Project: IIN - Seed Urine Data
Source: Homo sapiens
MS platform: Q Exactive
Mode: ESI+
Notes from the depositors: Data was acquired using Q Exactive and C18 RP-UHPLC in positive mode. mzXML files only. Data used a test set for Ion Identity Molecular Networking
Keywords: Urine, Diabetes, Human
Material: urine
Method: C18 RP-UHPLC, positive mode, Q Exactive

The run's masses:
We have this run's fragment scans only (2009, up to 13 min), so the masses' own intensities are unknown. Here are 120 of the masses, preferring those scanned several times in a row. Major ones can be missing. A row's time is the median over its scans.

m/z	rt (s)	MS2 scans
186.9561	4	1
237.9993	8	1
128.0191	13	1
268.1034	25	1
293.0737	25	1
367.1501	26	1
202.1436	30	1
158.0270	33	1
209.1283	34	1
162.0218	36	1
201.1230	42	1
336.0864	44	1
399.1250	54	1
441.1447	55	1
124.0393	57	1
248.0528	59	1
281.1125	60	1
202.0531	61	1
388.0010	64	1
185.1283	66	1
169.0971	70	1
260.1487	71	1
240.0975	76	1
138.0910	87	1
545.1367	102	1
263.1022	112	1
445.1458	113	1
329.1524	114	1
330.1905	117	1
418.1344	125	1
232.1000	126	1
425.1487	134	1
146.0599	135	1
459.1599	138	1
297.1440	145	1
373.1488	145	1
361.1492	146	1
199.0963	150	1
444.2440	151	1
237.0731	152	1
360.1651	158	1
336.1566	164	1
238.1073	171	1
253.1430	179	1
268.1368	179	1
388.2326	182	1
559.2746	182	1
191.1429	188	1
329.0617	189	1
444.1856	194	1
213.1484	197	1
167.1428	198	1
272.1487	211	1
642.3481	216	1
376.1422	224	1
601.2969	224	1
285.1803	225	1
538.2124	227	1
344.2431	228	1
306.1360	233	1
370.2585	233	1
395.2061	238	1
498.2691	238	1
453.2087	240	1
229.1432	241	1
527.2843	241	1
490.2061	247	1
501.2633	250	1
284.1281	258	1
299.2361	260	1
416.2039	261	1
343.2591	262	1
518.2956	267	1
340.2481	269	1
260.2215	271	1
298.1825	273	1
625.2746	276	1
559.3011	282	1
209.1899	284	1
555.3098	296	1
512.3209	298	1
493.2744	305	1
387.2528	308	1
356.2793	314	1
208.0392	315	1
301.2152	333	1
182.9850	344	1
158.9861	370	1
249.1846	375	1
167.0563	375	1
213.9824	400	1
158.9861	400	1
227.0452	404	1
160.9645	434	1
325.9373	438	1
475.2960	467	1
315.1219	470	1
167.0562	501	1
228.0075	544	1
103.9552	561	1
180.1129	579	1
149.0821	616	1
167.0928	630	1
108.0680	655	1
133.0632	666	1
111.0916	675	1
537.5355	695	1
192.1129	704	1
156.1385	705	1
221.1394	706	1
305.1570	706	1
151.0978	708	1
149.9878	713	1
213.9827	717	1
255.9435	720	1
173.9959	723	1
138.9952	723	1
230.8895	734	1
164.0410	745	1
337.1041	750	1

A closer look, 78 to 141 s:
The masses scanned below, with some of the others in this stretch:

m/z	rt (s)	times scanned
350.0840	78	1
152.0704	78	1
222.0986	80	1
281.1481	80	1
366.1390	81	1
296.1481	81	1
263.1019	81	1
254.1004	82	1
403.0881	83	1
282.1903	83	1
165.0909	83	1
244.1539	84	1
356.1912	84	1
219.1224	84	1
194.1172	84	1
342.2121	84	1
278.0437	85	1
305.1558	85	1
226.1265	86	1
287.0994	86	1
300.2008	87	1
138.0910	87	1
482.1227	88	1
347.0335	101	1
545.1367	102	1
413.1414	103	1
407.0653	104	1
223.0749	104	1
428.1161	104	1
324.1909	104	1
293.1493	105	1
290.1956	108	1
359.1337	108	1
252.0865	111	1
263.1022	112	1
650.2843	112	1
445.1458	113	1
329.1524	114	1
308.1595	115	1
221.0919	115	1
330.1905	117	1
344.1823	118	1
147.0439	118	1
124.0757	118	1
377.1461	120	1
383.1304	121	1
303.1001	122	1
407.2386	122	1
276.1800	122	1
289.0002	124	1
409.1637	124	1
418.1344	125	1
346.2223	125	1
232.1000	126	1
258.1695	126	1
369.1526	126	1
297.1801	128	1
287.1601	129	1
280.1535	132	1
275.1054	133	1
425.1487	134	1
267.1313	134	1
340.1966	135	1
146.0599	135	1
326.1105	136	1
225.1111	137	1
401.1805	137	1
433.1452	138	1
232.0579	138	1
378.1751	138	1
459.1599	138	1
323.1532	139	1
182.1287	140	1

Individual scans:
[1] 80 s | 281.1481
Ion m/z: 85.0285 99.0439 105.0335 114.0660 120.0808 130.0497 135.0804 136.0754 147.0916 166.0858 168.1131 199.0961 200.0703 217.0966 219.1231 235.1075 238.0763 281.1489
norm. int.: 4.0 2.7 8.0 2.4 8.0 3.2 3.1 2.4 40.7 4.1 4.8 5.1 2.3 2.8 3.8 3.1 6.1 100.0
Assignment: By mass alone: 147.0916 C9H11N2+, 135.0804 C9H11O+, 130.0497 C5H8NO3+, 120.0808 C8H10N+, 114.0660 C4H8N3O+, 99.0439 C5H7O2+, 85.0285 C4H5O2+. Commonly read as 120.0808 (phenylalanine immonium), though other structures fit. No confident formula. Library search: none.

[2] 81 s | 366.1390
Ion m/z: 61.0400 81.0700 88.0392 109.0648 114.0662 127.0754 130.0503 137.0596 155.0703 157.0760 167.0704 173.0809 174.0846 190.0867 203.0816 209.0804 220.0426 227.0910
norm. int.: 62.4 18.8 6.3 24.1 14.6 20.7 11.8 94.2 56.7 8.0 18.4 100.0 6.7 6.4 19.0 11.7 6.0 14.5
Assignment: Ion C14H24NO10+, likely [M+NH4]+ of C14H20O10; structure open.
Fragment ions: m/z 227.0910 C11H15O5+; m/z 209.0804 C11H13O4+; m/z 190.0867 C11H12NO2+; m/z 173.0809 C8H13O4+; m/z 167.0704 C9H11O3+; m/z 155.0703 C8H11O3+; m/z 137.0596 C8H9O2+; m/z 127.0754 C7H11O2+; m/z 109.0648 C7H9O+; m/z 81.0700 C6H9+

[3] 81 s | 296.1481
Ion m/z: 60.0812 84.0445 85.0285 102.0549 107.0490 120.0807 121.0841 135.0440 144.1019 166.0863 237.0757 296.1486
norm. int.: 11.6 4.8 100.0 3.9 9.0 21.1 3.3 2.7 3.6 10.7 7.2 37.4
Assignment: Ion C15H22NO5+, likely [M+H]+ of C15H21NO5; structure open.
Structure candidates for C15H21NO5 [M+H]+, most likely first: 4-hydroxyphenylacetoylcarnitine, C[N+](C)(C)CC(CC(=O)[O-])OC(=O)Cc1ccc(O)cc1 (0.25); not listed (0.75)
Fragment ions: m/z 296.1486 C15H22NO5+ (precursor); m/z 237.0757 C12H13O5+ (C3H9N lost); m/z 166.0863 C9H12NO2+; m/z 120.0807 C8H10N+; m/z 107.0490 C7H7O+; m/z 85.0285 C4H5O2+; m/z 84.0445 C4H6NO+; m/z 60.0812 C3H10N+

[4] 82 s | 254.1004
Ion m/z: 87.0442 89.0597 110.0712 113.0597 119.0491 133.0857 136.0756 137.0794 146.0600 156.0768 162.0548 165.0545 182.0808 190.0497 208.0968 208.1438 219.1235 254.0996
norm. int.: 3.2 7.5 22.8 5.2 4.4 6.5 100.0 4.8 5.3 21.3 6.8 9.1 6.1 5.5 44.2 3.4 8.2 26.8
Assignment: By mass alone: 136.0756 C8H10NO+, 133.0857 C6H13O3+, 113.0597 C6H9O2+, 110.0712 C5H8N3+, 89.0597 C4H9O2+. Commonly read as 136.0756 (tyrosine immonium), 110.0712 (histidine immonium), though other structures fit. No confident formula. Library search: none.

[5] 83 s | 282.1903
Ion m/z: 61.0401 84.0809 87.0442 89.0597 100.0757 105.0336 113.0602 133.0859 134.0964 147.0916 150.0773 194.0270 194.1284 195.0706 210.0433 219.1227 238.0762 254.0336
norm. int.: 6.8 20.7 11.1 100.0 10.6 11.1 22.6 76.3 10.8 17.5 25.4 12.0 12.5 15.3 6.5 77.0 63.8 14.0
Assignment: By mass alone: 150.0773 C6H8N5+, 134.0964 C9H12N+, 133.0859 C6H13O3+, 100.0757 C5H10NO+, 89.0597 C4H9O2+, 84.0809 C5H10N+. Commonly read as 133.0859 (polyethylene glycol unit), 89.0597 (polyethylene glycol unit), 84.0809 (lysine or pipecolate immonium), though other structures fit. Tentative formulas, best first: C12H28NO6+ 0.20. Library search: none.

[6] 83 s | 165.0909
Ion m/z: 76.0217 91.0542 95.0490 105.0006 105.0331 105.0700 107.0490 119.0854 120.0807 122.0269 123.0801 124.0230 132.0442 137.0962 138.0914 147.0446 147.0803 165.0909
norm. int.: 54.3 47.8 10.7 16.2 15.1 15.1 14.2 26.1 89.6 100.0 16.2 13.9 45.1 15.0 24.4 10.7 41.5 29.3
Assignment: Precursor loses H2O to 147.0803, C2H2O to 123.0801, CH2O2 to 119.0854, C2H4O2 to 105.0700. By mass alone: 137.0962 C9H13O+, 120.0807 C8H10N+, 119.0854 C9H11+, 107.0490 C7H7O+, 105.0700 C8H9+, 95.0490 C6H7O+, 91.0542 C7H7+. Commonly read as 120.0807 (phenylalanine immonium), 91.0542 (benzyl or tropylium), though other structures fit. No confident formula. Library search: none.

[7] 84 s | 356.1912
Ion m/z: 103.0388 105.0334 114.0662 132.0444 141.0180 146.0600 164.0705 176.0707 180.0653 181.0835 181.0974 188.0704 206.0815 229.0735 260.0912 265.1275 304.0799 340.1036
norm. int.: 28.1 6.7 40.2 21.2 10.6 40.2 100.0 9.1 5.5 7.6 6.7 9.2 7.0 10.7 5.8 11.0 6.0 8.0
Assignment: Ion formula probably C14H30NO9+. A better scan would help confirm this.
Fragment ions: m/z 265.1275 C11H21O7+ (C3H9NO2 lost); m/z 188.0704 C11H10NO2+; m/z 180.0653 C9H10NO3+; m/z 176.0707 C10H10NO2+; m/z 164.0705 C9H10NO2+; m/z 141.0180 C6H5O4+; m/z 105.0334 C7H5O+; m/z 103.0388 C4H7O3+

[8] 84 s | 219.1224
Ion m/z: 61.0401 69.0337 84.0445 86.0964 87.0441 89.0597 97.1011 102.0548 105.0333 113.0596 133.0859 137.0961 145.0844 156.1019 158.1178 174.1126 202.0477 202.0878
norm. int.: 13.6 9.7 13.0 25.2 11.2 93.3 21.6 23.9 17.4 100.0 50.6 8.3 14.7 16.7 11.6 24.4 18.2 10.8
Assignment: By mass alone: 174.1126 C8H16NO3+, 158.1178 C8H16NO2+, 156.1019 C8H14NO2+, 133.0859 C6H13O3+, 113.0596 C6H9O2+, 97.1011 C7H13+, 89.0597 C4H9O2+, 87.0441 C4H7O2+, 86.0964 C5H12N+, 84.0445 C4H6NO+, 69.0337 C4H5O+. Commonly read as 133.0859 (polyethylene glycol unit), 89.0597 (polyethylene glycol unit), 86.0964 (leucine or isoleucine immonium), though other structures fit. No confident formula. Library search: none.

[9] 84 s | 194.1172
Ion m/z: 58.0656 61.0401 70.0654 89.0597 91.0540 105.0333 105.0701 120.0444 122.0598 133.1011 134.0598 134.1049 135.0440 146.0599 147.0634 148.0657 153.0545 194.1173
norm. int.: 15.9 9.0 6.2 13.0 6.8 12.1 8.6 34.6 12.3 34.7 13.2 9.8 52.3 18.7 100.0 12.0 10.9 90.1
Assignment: Ion C11H16NO2+, likely [M+H]+ of C11H15NO2; structure open.
Fragment ions: m/z 194.1173 C11H16NO2+ (precursor); m/z 146.0599 C9H8NO+; m/z 135.0440 C8H7O2+ (C3H9N lost); m/z 134.0598 C8H8NO+ (C3H8O lost); m/z 133.1011 C10H13+ (CH3NO2 lost); m/z 122.0598 C7H8NO+ (C4H8O lost); m/z 120.0444 C7H6NO+ (C4H10O lost); m/z 105.0701 C8H9+ (C3H7NO2 lost); m/z 105.0333 C7H5O+ (C4H11NO lost); m/z 91.0540 C7H7+; m/z 70.0654 C4H8N+; m/z 58.0656 C3H8N+

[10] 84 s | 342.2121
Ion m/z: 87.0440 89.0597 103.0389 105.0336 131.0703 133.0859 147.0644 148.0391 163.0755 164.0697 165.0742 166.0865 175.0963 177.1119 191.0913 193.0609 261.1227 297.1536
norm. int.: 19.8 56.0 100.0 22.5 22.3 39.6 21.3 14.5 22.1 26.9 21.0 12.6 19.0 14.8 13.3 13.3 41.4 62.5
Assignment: Ion formula probably C14H32NO8+.
Structure candidates for C14H28O8 [M+NH4]+, most likely first: formylmethyl hexaethylene glycol, O=CCOCCOCCOCCOCCOCCOCCO (0.13); not listed (0.87)
Fragment ions: m/z 297.1536 C12H25O8+ (C2H7N lost); m/z 177.1119 C8H17O4+; m/z 175.0963 C8H15O4+; m/z 166.0865 C9H12NO2+; m/z 164.0697 C9H10NO2+; m/z 163.0755 C10H11O2+; m/z 148.0391 C8H6NO2+; m/z 147.0644 C6H11O4+; m/z 133.0859 C6H13O3+; m/z 131.0703 C6H11O3+; m/z 105.0336 C7H5O+; m/z 103.0389 C4H7O3+; m/z 89.0597 C4H9O2+; m/z 87.0440 C4H7O2+

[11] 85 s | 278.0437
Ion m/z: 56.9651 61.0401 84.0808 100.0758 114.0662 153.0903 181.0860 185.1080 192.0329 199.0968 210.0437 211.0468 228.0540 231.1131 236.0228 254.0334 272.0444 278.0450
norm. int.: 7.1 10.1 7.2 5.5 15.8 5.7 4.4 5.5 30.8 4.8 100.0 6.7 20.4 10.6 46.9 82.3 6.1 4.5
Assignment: By mass alone: 114.0662 C4H8N3O+, 100.0758 C5H10NO+, 84.0808 C5H10N+. No confident formula. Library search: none.

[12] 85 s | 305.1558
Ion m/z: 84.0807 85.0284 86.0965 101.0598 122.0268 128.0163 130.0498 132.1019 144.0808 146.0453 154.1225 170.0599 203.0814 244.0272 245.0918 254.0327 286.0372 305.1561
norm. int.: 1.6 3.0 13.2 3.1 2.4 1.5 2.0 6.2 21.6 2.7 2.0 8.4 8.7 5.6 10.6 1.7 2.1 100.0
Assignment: By mass alone: 101.0598 C5H9O2+, 86.0965 C5H12N+, 85.0284 C4H5O2+, 84.0807 C5H10N+. Commonly read as 86.0965 (leucine or isoleucine immonium), though other structures fit. No confident formula. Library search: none.

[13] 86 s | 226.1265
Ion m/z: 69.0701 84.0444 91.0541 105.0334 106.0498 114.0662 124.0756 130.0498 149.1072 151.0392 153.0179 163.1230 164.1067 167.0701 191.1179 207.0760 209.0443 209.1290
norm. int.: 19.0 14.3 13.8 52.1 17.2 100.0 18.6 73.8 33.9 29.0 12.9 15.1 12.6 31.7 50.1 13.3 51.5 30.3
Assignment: By mass alone: 163.1230 C10H15N2+, 149.1072 C9H13N2+, 124.0756 C7H10NO+, 114.0662 C4H8N3O+, 106.0498 C3H8NO3+, 91.0541 C7H7+, 84.0444 C4H6NO+, 69.0701 C5H9+. No confident formula. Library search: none.

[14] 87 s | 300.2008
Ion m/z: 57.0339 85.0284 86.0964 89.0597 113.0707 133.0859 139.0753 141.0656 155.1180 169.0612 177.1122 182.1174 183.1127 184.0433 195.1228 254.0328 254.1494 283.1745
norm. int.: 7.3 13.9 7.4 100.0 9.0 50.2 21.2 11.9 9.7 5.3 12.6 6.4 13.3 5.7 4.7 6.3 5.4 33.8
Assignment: Ion formula probably C12H30NO7+. A better scan would help confirm this.
Structure candidates for C12H26O7 [M+NH4]+, most likely first: Hexaethylene glycol, OCCOCCOCCOCCOCCOCCO (0.29); COC(COCCOCCOCC(OC)OC)OC (0.03); not listed (0.68)
Fragment ions: m/z 283.1745 C12H27O7+ (NH3 lost); m/z 195.1228 C8H19O5+; m/z 182.1174 C10H16NO2+; m/z 139.0753 C8H11O2+; m/z 133.0859 C6H13O3+; m/z 89.0597 C4H9O2+; m/z 85.0284 C4H5O2+; m/z 57.0339 C3H5O+

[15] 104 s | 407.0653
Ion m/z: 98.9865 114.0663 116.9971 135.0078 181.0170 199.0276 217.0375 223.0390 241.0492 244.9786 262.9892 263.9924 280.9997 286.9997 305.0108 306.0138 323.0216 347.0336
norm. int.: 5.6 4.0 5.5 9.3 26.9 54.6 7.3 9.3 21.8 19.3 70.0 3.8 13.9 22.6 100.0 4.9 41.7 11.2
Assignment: Tentative formulas, best first: C16H15N4O7S+ 0.42. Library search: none.

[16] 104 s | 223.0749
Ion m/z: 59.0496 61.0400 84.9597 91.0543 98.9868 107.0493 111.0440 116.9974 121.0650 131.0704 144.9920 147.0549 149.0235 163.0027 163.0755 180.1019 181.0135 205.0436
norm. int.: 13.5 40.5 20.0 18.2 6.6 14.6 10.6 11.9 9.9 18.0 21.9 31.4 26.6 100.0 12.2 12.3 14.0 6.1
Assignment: Ion formula probably C7H15N2O4S+. A better scan would help confirm this. Some main peaks are unassigned, so the spectrum may be mixed.

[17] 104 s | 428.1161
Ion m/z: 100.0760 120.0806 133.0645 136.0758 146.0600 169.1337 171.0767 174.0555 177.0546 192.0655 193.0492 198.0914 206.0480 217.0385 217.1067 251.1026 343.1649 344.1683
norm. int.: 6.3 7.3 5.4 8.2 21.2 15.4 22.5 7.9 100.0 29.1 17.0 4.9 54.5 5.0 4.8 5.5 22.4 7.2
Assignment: Ion formula probably C16H23NNaO11+. Another ion of the same compound would help confirm this.
Fragment ions: m/z 217.1067 C10H17O5+; m/z 198.0914 C13H12NO+; m/z 193.0492 C10H9O4+; m/z 192.0655 C10H10NO3+; m/z 177.0546 C10H9O3+; m/z 174.0555 C10H8NO2+; m/z 146.0600 C9H8NO+; m/z 136.0758 C8H10NO+; m/z 133.0645 C9H9O+; m/z 120.0806 C8H10N+; m/z 100.0760 C5H10NO+

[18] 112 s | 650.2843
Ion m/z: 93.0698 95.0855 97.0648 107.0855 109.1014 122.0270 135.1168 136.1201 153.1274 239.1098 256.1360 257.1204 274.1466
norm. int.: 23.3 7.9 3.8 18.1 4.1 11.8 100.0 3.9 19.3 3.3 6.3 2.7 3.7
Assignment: By mass alone: 153.1274 C10H17O+, 135.1168 C10H15+, 107.0855 C8H11+, 95.0855 C7H11+, 93.0698 C7H9+. No confident formula. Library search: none.

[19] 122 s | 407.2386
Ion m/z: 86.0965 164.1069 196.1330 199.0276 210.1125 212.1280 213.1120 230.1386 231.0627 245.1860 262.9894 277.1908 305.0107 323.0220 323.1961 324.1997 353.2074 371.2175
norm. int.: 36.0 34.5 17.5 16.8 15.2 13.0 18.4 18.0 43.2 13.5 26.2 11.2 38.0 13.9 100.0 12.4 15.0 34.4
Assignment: Precursor loses 2 H2O to 371.2175, 3 H2O to 353.2074, C6H10O5 to 245.1860. By mass alone: 164.1069 C10H14NO+, 86.0965 C5H12N+. Commonly read as 86.0965 (leucine or isoleucine immonium), though other structures fit. No confident formula. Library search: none.

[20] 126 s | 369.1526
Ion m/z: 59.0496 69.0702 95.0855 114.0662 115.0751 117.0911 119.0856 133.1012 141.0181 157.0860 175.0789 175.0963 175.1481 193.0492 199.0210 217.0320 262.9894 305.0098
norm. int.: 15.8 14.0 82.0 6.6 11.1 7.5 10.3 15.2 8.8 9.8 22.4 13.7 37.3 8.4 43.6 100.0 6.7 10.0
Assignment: By mass alone: 157.0860 C8H13O3+, 133.1012 C10H13+, 119.0856 C9H11+, 117.0911 C6H13O2+, 115.0751 C6H11O2+, 114.0662 C4H8N3O+, 95.0855 C7H11+, 69.0702 C5H9+, 59.0496 C3H7O+. Tentative formulas, best first: C16H26NaO8+ 0.08. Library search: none.

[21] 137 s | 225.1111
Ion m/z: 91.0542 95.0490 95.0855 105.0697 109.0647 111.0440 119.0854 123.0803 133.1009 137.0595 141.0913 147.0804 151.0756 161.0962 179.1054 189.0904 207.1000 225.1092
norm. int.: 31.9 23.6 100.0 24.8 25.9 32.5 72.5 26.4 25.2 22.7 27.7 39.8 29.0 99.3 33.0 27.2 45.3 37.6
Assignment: Precursor loses H2O to 207.1000, 2 H2O to 189.0904, CH2O2 to 179.1054, CH2O2 + H2O to 161.0962. By mass alone: 151.0756 C9H11O2+, 141.0913 C8H13O2+, 133.1009 C10H13+, 123.0803 C8H11O+, 119.0854 C9H11+, 111.0440 C6H7O2+, 109.0647 C7H9O+, 105.0697 C8H9+, 95.0855 C7H11+, 95.0490 C6H7O+, 91.0542 C7H7+. Commonly read as 91.0542 (benzyl or tropylium), though other structures fit. No confident formula. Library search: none.

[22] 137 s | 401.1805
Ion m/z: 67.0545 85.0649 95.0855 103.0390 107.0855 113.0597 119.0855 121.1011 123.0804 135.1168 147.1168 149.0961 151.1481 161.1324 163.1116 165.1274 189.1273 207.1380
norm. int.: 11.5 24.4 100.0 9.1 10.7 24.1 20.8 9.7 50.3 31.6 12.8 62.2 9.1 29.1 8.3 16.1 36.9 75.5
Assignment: Ion C19H29O9+, likely [M+H]+ of C19H28O9; structure open.
Fragment ions: m/z 207.1380 C13H19O2+; m/z 189.1273 C13H17O+; m/z 165.1274 C11H17O+; m/z 163.1116 C11H15O+; m/z 161.1324 C12H17+; m/z 151.1481 C11H19+; m/z 149.0961 C10H13O+; m/z 147.1168 C11H15+; m/z 135.1168 C10H15+; m/z 123.0804 C8H11O+; m/z 121.1011 C9H13+; m/z 119.0855 C9H11+; m/z 113.0597 C6H9O2+; m/z 107.0855 C8H11+; m/z 103.0390 C4H7O3+; m/z 95.0855 C7H11+; m/z 85.0649 C5H9O+; m/z 67.0545 C5H7+

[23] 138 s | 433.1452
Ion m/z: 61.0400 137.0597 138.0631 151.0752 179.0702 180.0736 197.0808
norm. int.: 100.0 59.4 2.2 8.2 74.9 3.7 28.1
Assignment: Tentative formulas, best first: C17H25N2O11+ 0.74. The first would be C17H24N2O11 as [M+H]+. Assuming C17H25N2O11+: assigned ions: 197.0808 C10H13O4+, 179.0702 C10H11O3+, 151.0752 C9H11O2+, 137.0597 C8H9O2+. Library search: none.

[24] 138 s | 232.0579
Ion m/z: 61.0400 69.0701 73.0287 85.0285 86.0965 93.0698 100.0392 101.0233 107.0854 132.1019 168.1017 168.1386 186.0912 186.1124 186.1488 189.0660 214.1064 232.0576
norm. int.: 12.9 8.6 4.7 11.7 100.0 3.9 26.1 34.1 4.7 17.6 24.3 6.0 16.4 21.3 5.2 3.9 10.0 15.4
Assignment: Ion formula C10H11NNaO4+; adduct and structure open. Another ion of the same compound would help confirm this. Some main peaks are unassigned, so the spectrum may be mixed.

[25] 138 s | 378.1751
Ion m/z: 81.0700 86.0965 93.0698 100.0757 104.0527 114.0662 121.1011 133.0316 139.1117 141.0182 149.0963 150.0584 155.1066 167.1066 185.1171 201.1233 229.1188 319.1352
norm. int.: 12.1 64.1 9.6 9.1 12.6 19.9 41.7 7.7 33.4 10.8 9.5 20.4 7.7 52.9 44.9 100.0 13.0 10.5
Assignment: Ion formula C16H28NO9+; adduct and structure open.
Fragment ions: m/z 185.1171 C10H17O3+; m/z 167.1066 C10H15O2+; m/z 155.1066 C9H15O2+; m/z 149.0963 C10H13O+; m/z 141.0182 C6H5O4+; m/z 139.1117 C9H15O+; m/z 121.1011 C9H13+; m/z 93.0698 C7H9+; m/z 81.0700 C6H9+

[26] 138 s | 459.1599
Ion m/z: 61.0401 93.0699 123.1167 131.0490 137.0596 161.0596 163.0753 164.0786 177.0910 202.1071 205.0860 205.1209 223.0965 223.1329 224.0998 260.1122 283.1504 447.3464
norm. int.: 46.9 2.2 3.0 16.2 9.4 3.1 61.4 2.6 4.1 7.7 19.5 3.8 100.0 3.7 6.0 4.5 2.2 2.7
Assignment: Tentative formulas, best first: C19H27N2O11+ 0.79. The first would be C19H26N2O11 as [M+H]+. Assuming C19H27N2O11+: fragment formulas: 260.1122 C11H18NO6+, 223.0965 C12H15O4+, 205.0860 C12H13O3+, 202.1071 C9H16NO4+, 177.0910 C11H13O2+, 163.0753 C10H11O2+, 137.0596 C8H9O2+, 131.0490 C9H7O+. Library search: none.

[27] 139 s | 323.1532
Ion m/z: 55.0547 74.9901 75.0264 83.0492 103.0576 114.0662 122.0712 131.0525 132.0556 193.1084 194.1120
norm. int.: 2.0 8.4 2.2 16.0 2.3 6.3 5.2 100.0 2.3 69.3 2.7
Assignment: Tentative formulas, best first: C15H23N4O2S+ 0.77. The first would be C15H22N4O2S as [M+H]+. Assuming C15H23N4O2S+: peaks explained: 193.1084 C9H13N4O+, 131.0525 C6H11OS+, 122.0712 C6H8N3+, 114.0662 C4H8N3O+, 83.0492 C5H7O+, 74.9901 C2H3OS+. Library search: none.

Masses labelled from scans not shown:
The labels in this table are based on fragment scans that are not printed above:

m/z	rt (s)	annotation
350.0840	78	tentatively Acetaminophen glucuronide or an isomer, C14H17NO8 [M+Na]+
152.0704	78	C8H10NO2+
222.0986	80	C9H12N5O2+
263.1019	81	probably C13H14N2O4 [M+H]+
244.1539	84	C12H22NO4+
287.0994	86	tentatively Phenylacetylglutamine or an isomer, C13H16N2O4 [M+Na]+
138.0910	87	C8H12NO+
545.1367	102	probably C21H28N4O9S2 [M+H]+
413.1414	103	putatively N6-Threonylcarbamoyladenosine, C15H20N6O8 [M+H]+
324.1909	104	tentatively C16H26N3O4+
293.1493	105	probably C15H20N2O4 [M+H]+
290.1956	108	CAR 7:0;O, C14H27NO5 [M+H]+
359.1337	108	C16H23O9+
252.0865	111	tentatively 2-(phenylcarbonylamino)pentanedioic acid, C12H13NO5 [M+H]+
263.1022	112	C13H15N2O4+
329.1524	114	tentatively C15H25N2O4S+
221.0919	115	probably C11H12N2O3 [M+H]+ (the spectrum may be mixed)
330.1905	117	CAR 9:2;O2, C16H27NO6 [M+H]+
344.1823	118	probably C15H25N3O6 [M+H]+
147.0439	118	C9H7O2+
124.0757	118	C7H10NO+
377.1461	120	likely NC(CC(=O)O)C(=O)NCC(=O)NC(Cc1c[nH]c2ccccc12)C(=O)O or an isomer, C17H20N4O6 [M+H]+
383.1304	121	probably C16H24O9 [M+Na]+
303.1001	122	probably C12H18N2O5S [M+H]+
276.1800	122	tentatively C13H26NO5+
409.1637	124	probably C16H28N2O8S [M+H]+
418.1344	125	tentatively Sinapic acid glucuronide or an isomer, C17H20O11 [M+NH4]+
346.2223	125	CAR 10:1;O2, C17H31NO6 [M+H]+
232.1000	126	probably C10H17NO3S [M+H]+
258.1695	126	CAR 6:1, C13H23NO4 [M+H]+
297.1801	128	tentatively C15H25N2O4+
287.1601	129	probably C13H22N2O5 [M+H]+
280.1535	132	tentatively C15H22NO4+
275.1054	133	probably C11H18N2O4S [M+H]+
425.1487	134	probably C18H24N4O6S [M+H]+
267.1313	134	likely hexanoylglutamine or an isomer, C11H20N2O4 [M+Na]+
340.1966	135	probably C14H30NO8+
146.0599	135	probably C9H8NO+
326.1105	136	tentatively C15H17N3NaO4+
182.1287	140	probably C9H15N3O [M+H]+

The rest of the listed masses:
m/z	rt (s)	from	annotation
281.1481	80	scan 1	unassigned
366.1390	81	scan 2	probably C14H20O10 [M+NH4]+
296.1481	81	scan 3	probably C15H21NO5 [M+H]+
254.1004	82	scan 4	unassigned
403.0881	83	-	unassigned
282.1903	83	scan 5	unassigned
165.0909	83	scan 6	unassigned
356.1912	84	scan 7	tentatively C14H30NO9+
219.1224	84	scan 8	unassigned
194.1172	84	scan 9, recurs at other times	probably C11H15NO2 [M+H]+ (perhaps background, or a peak's tail)
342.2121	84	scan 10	tentatively C14H32NO8+
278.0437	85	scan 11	unassigned
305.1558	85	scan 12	unassigned
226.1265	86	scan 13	unassigned
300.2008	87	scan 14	tentatively C12H30NO7+
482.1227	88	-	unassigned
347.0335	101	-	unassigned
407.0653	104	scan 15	unassigned
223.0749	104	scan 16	tentatively C7H15N2O4S+ (the spectrum may be mixed)
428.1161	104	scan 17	tentatively C16H23NNaO11+
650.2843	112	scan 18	unassigned
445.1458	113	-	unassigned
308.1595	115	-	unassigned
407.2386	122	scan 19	unassigned
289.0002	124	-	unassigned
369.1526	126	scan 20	unassigned
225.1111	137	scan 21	unassigned
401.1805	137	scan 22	probably C19H28O9 [M+H]+
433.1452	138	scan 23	unassigned
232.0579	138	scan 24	probably C10H11NNaO4+ (the spectrum may be mixed)
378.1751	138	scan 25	C16H28NO9+
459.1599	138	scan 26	unassigned
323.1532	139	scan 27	unassigned